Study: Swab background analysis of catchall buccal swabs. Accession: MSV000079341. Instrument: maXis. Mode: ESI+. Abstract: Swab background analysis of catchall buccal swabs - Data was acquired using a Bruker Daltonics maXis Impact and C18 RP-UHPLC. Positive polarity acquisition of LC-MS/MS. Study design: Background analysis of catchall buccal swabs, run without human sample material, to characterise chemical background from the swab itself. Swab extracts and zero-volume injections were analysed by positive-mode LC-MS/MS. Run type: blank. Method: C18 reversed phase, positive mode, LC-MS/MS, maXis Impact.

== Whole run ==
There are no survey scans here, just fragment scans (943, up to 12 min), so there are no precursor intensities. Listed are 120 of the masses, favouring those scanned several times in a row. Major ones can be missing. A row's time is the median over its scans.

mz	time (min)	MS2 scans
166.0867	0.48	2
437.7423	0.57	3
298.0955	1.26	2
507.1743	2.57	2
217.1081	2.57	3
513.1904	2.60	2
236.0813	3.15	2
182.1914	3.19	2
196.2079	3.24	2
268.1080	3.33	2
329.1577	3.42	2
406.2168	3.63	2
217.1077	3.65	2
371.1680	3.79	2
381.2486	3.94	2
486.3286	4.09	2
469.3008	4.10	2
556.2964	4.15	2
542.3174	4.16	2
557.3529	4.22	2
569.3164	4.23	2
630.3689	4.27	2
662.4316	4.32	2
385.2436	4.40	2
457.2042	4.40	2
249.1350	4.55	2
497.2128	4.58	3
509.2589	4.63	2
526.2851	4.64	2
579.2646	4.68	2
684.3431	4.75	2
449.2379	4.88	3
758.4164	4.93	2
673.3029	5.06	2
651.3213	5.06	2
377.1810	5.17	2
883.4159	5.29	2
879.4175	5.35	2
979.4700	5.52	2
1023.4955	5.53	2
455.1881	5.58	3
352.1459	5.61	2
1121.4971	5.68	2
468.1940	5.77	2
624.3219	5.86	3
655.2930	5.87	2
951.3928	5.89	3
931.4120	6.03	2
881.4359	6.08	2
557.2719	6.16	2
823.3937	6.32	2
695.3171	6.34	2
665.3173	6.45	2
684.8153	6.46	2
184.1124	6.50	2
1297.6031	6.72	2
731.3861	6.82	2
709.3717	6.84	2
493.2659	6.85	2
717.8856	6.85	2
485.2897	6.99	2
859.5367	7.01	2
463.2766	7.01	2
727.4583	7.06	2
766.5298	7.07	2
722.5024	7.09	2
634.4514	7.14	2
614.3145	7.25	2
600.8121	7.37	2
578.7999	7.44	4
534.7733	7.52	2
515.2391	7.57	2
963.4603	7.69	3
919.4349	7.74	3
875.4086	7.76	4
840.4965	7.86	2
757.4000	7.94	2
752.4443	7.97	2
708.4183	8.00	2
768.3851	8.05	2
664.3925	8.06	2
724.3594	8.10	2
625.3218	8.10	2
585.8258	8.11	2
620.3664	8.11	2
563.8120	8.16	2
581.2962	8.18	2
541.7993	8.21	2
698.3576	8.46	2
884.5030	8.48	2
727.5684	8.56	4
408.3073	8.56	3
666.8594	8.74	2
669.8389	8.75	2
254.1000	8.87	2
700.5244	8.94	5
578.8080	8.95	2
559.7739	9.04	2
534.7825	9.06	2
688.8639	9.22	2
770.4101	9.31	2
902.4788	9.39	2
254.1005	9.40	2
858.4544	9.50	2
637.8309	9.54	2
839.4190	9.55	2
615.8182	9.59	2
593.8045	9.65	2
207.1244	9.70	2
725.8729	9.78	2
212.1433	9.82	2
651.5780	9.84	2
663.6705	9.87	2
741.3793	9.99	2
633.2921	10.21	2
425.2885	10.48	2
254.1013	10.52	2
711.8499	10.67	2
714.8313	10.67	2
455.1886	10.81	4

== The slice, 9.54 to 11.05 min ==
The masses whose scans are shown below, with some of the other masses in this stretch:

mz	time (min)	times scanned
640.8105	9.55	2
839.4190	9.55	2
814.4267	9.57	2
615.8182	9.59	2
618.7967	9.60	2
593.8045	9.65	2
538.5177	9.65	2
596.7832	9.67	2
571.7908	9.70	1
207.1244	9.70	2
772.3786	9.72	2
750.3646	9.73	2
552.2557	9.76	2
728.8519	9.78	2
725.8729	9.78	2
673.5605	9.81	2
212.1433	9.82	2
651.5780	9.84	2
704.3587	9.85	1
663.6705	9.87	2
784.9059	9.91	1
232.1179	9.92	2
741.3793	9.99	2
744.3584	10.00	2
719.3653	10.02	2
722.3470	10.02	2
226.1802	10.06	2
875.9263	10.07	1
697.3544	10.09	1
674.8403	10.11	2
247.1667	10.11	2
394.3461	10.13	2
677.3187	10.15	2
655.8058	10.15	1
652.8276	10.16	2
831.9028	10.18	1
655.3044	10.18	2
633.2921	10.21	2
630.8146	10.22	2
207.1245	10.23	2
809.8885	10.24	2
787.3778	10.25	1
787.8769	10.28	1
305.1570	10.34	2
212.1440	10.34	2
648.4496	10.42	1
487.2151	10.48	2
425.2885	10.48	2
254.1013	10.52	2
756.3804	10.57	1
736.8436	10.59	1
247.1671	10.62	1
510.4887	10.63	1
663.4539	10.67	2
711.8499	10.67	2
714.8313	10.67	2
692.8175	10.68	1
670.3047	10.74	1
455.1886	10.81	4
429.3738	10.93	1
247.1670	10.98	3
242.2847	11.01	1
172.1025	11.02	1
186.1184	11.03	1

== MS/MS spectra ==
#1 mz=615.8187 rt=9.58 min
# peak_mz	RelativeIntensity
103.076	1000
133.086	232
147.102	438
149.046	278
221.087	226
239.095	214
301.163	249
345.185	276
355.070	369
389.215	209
Likely siloxane background ion. This scan alone may not settle the call.

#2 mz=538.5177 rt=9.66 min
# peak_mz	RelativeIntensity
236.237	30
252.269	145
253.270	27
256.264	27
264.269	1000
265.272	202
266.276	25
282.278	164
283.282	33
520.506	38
Lipid: Cer 18:1;O2/16:0 (C34H67NO3, [M+H]+).

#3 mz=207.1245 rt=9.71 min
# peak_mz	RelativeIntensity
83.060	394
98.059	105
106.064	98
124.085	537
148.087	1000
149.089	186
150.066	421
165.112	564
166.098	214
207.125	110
Assigned product ions: 165.112 C8H13N4+, 148.087 C8H10N3+, 124.085 C6H10N3+. Best ion formula, uncertain: C10H15N4O+.

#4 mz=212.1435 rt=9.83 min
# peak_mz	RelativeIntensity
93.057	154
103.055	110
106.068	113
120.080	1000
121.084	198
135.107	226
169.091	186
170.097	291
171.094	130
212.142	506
Neutral losses: C3H6 to 170.097. C15H18N+; most likely C15H17N as [M+H]+. No structure assigned.
Structure candidates for C15H17N [M+H]+, most likely first:
N-phenyl-4-propan-2-ylaniline, CC(C)c1ccc(Nc2ccccc2)cc1, p=19%
N-phenyl-3-propan-2-ylaniline, CC(C)c1cccc(Nc2ccccc2)c1, p=3%
something else, p=78%

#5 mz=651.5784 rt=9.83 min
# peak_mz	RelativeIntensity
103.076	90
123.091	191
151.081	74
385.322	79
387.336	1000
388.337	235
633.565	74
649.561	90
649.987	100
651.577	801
Tentative formulas, best first: C43H75N2O2+ 0.18. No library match.

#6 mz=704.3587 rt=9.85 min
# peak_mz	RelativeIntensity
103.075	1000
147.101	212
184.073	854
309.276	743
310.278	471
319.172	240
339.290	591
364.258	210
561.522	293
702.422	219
Tentative formulas, best first: C44H50NO7+ 0.08. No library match.

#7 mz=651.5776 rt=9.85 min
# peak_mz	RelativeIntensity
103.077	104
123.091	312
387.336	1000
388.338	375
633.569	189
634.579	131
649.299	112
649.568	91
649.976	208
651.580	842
Neutral losses: H2O to 633.569. No formula scored well. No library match.

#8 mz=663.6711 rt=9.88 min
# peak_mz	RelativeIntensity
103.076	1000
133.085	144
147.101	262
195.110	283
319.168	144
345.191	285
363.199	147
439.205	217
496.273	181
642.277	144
Tentative formulas, best first: C44H87O3+ 0.12. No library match.

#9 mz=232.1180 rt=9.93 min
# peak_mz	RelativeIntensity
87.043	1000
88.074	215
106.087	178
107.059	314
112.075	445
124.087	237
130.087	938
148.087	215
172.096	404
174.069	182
Neutral losses: C2H4O2 to 172.096. Assigned ions: 172.096 C8H14NO3+, 130.087 C6H12NO2+, 112.075 C6H10NO+, 87.043 C4H7O2+. Best ion formula, uncertain: C10H18NO5+.
Structure candidates for C10H17NO5 [M+H]+, most likely first:
2-[acetyl(2-acetyloxyethyl)amino]ethyl acetate, CC(=O)OCCN(CCOC(C)=O)C(C)=O, p=38%
something else, p=62%

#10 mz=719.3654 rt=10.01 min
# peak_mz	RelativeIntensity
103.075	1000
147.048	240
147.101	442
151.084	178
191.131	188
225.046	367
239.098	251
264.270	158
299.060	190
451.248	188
No formula scored well. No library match.

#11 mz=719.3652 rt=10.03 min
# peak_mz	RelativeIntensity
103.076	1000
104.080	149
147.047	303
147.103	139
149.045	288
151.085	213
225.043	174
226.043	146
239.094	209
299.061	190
No formula scored well. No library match.

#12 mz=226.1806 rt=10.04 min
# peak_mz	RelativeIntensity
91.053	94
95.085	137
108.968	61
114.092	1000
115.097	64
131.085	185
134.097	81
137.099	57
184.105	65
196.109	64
Best ion formula, uncertain: C13H24NO2+.

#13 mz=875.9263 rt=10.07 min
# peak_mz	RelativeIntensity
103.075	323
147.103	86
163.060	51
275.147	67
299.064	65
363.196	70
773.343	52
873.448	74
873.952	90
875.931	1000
No formula scored well. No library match.

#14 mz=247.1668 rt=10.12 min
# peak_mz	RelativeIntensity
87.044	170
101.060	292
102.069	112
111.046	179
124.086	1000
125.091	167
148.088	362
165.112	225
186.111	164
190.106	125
Best ion formula, uncertain: C16H23O2+. This scan alone may not settle the call. Much of the strong signal is not assigned to this ion.

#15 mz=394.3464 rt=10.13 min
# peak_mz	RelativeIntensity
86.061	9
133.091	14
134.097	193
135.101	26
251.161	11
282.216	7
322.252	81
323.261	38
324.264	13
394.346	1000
C28H44N+; most likely C28H43N as [M+H]+. No structure assigned. This scan alone may not settle the call.

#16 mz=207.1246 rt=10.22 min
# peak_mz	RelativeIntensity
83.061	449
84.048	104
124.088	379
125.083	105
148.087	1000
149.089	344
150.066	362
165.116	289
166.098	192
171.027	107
Neutral losses: C2H2O to 165.116. C10H15N4O+; most likely C10H14N4O as [M+H]+. No structure assigned. This scan alone may not settle the call.

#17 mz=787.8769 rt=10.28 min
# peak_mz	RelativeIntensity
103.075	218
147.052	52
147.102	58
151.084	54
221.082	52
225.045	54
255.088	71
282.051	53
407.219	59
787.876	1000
No formula scored well. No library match.

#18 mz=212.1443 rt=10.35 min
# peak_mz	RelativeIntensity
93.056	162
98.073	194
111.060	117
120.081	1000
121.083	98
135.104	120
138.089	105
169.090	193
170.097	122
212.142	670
Neutral losses: C3H6 to 170.097. C15H18N+; most likely C15H17N as [M+H]+. No structure assigned.

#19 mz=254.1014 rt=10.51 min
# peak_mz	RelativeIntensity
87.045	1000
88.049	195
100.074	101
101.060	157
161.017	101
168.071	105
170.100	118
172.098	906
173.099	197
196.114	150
Tentative formulas, best first: C12H16NO5+ 0.60. Under C12H16NO5+: fragments: 172.098 C8H14NO3+, 101.060 C5H9O2+, 100.074 C5H10NO+, 87.045 C4H7O2+. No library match.

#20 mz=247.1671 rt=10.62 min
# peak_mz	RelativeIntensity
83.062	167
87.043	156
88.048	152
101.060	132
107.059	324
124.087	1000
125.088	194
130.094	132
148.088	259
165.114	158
Possibly a dimer of the ion at 124.087. Small ions: 87.043 C4H7O2+, 83.062 C4H7N2+. Tentative formulas, best first: C11H23N2O4+ 0.36. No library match.

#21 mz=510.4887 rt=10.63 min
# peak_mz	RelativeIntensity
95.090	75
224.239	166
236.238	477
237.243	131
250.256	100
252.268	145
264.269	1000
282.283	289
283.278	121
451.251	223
Fragments are those of a ceramide. Mass fits Cer 32:1;O2, C32H63NO3, as [M+H]+. Sum composition; the individual chains are not resolved.

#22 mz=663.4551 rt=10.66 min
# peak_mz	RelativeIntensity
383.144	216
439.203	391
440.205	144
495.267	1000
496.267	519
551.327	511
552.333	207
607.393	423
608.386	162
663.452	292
Neutral losses: C4H8 to 607.393. [M+H]+ of C42H63O4P, probably Tris(2,4-di-tert-butylphenyl)phosphate, CC(C)(C)c1ccc(OP(=O)(Oc2ccc(C(C)(C)C)cc2C(C)(C)C)Oc2ccc(C(C)(C)C)cc2C(C)(C)C)c(C(C)(C)C)c1.
Structure candidates for C42H63O4P [M+H]+, most likely first:
Tris(2,4-di-tert-butylphenyl)phosphate, CC(C)(C)c1ccc(OP(=O)(Oc2ccc(C(C)(C)C)cc2C(C)(C)C)Oc2ccc(C(C)(C)C)cc2C(C)(C)C)c(C(C)(C)C)c1, p=80%
something else, p=20%

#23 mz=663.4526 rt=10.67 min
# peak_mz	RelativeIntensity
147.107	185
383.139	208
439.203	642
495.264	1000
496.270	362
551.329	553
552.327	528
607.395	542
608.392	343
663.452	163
Peaks explained: 551.329 C34H48O4P+, 495.264 C30H40O4P+, 439.203 C26H32O4P+. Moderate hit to Tris(2,4-di-tert-butylphenyl)phosphate, CC(C)(C)c1cc(C(C)(C)C)ccc1OP(=O)(Oc1ccc(C(C)(C)C)cc1C(C)(C)C)Oc1ccc(C(C)(C)C)cc1C(C)(C)C; C42H63O4P as [M+H]+. The formula is firmer than the structure.

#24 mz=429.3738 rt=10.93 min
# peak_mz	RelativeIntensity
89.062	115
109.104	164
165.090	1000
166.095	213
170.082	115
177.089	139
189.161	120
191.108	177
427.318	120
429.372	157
Assigned ions: 191.108 C12H15O2+, 177.089 C11H13O2+, 165.090 C10H13O2+. Best ion formula, uncertain: C29H49O2+.

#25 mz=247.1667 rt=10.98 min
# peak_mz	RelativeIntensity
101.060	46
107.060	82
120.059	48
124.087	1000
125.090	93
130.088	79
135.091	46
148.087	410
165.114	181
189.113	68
Assigned product ions: 165.114 C8H13N4+, 148.087 C8H10N3+, 124.087 C6H10N3+. Best ion formula, uncertain: C12H19N6+.

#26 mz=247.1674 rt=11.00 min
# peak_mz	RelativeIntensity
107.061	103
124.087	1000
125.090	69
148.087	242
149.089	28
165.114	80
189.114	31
Assigned product ions: 148.087 C8H10N3+, 124.087 C6H10N3+, 107.061 C6H7N2+. Best ion formula, uncertain: C12H19N6+.

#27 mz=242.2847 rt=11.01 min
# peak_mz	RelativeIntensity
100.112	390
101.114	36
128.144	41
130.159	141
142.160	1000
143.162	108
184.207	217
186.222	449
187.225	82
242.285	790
Tetrabutylammonium, CCCC[N+](CCCC)(CCCC)CCCC or a close isomer (C16H36N, [M]+).
Structure candidates for C16H36N [M]+, most likely first:
Tetrabutylammonium, CCCC[N+](CCCC)(CCCC)CCCC, p=48%
something else, p=52%

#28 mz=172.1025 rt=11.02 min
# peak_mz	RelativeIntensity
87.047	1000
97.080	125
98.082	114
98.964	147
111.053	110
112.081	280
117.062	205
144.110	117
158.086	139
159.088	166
Neutral losses: C2H4O2 to 112.081. No formula scored well. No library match.

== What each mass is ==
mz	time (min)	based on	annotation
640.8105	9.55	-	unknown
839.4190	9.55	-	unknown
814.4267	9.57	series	probably an ethoxylated polymer, one of a series 44.026 Da apart in neutral mass
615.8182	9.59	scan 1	probably a siloxane background ion
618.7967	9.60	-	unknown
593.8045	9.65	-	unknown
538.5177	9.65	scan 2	Cer 18:1;O2/16:0, C34H67NO3 [M+H]+
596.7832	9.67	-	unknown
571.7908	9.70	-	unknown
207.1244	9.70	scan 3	tentatively C10H15N4O+
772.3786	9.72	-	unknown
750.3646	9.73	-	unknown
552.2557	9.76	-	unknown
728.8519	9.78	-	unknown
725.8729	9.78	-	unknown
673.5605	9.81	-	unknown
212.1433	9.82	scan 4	probably C15H17N [M+H]+
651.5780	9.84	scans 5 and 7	unknown
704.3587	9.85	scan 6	unknown
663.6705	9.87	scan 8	unknown
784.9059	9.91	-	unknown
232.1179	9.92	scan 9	tentatively C10H18NO5+
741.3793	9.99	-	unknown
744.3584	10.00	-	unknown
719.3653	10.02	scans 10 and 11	unknown
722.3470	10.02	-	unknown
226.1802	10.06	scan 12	tentatively C13H24NO2+
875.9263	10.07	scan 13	unknown
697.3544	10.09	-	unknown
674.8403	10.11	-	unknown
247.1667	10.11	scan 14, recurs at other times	tentatively C16H23O2+ (the spectrum may be mixed) (perhaps background, or a peak's tail)
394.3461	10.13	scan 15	probably C28H43N [M+H]+
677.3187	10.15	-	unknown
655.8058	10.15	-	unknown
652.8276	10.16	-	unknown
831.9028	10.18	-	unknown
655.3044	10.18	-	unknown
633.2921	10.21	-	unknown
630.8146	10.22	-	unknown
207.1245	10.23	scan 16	probably C10H14N4O [M+H]+
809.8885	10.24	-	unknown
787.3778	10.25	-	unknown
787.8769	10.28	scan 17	unknown
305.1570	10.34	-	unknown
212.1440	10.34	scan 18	probably C15H17N [M+H]+
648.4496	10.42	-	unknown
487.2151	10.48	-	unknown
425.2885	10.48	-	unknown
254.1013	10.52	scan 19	unknown
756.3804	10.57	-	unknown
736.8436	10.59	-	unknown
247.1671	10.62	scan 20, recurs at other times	unknown (perhaps background, or a peak's tail)
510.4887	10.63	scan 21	Cer 32:1;O2, C32H63NO3 [M+H]+
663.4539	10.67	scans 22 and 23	likely Tris(2,4-di-tert-butylphenyl)phosphate, C42H63O4P [M+H]+, usually a lab contaminant
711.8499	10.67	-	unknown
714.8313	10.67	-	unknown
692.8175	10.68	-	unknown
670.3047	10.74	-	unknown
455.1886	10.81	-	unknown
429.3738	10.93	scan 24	tentatively C29H49O2+
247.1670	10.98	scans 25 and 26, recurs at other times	tentatively C12H19N6+ (perhaps background, or a peak's tail)
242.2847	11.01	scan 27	Tetrabutylammonium or an isomer, C16H36N [M]+, usually a lab contaminant
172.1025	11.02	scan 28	unknown
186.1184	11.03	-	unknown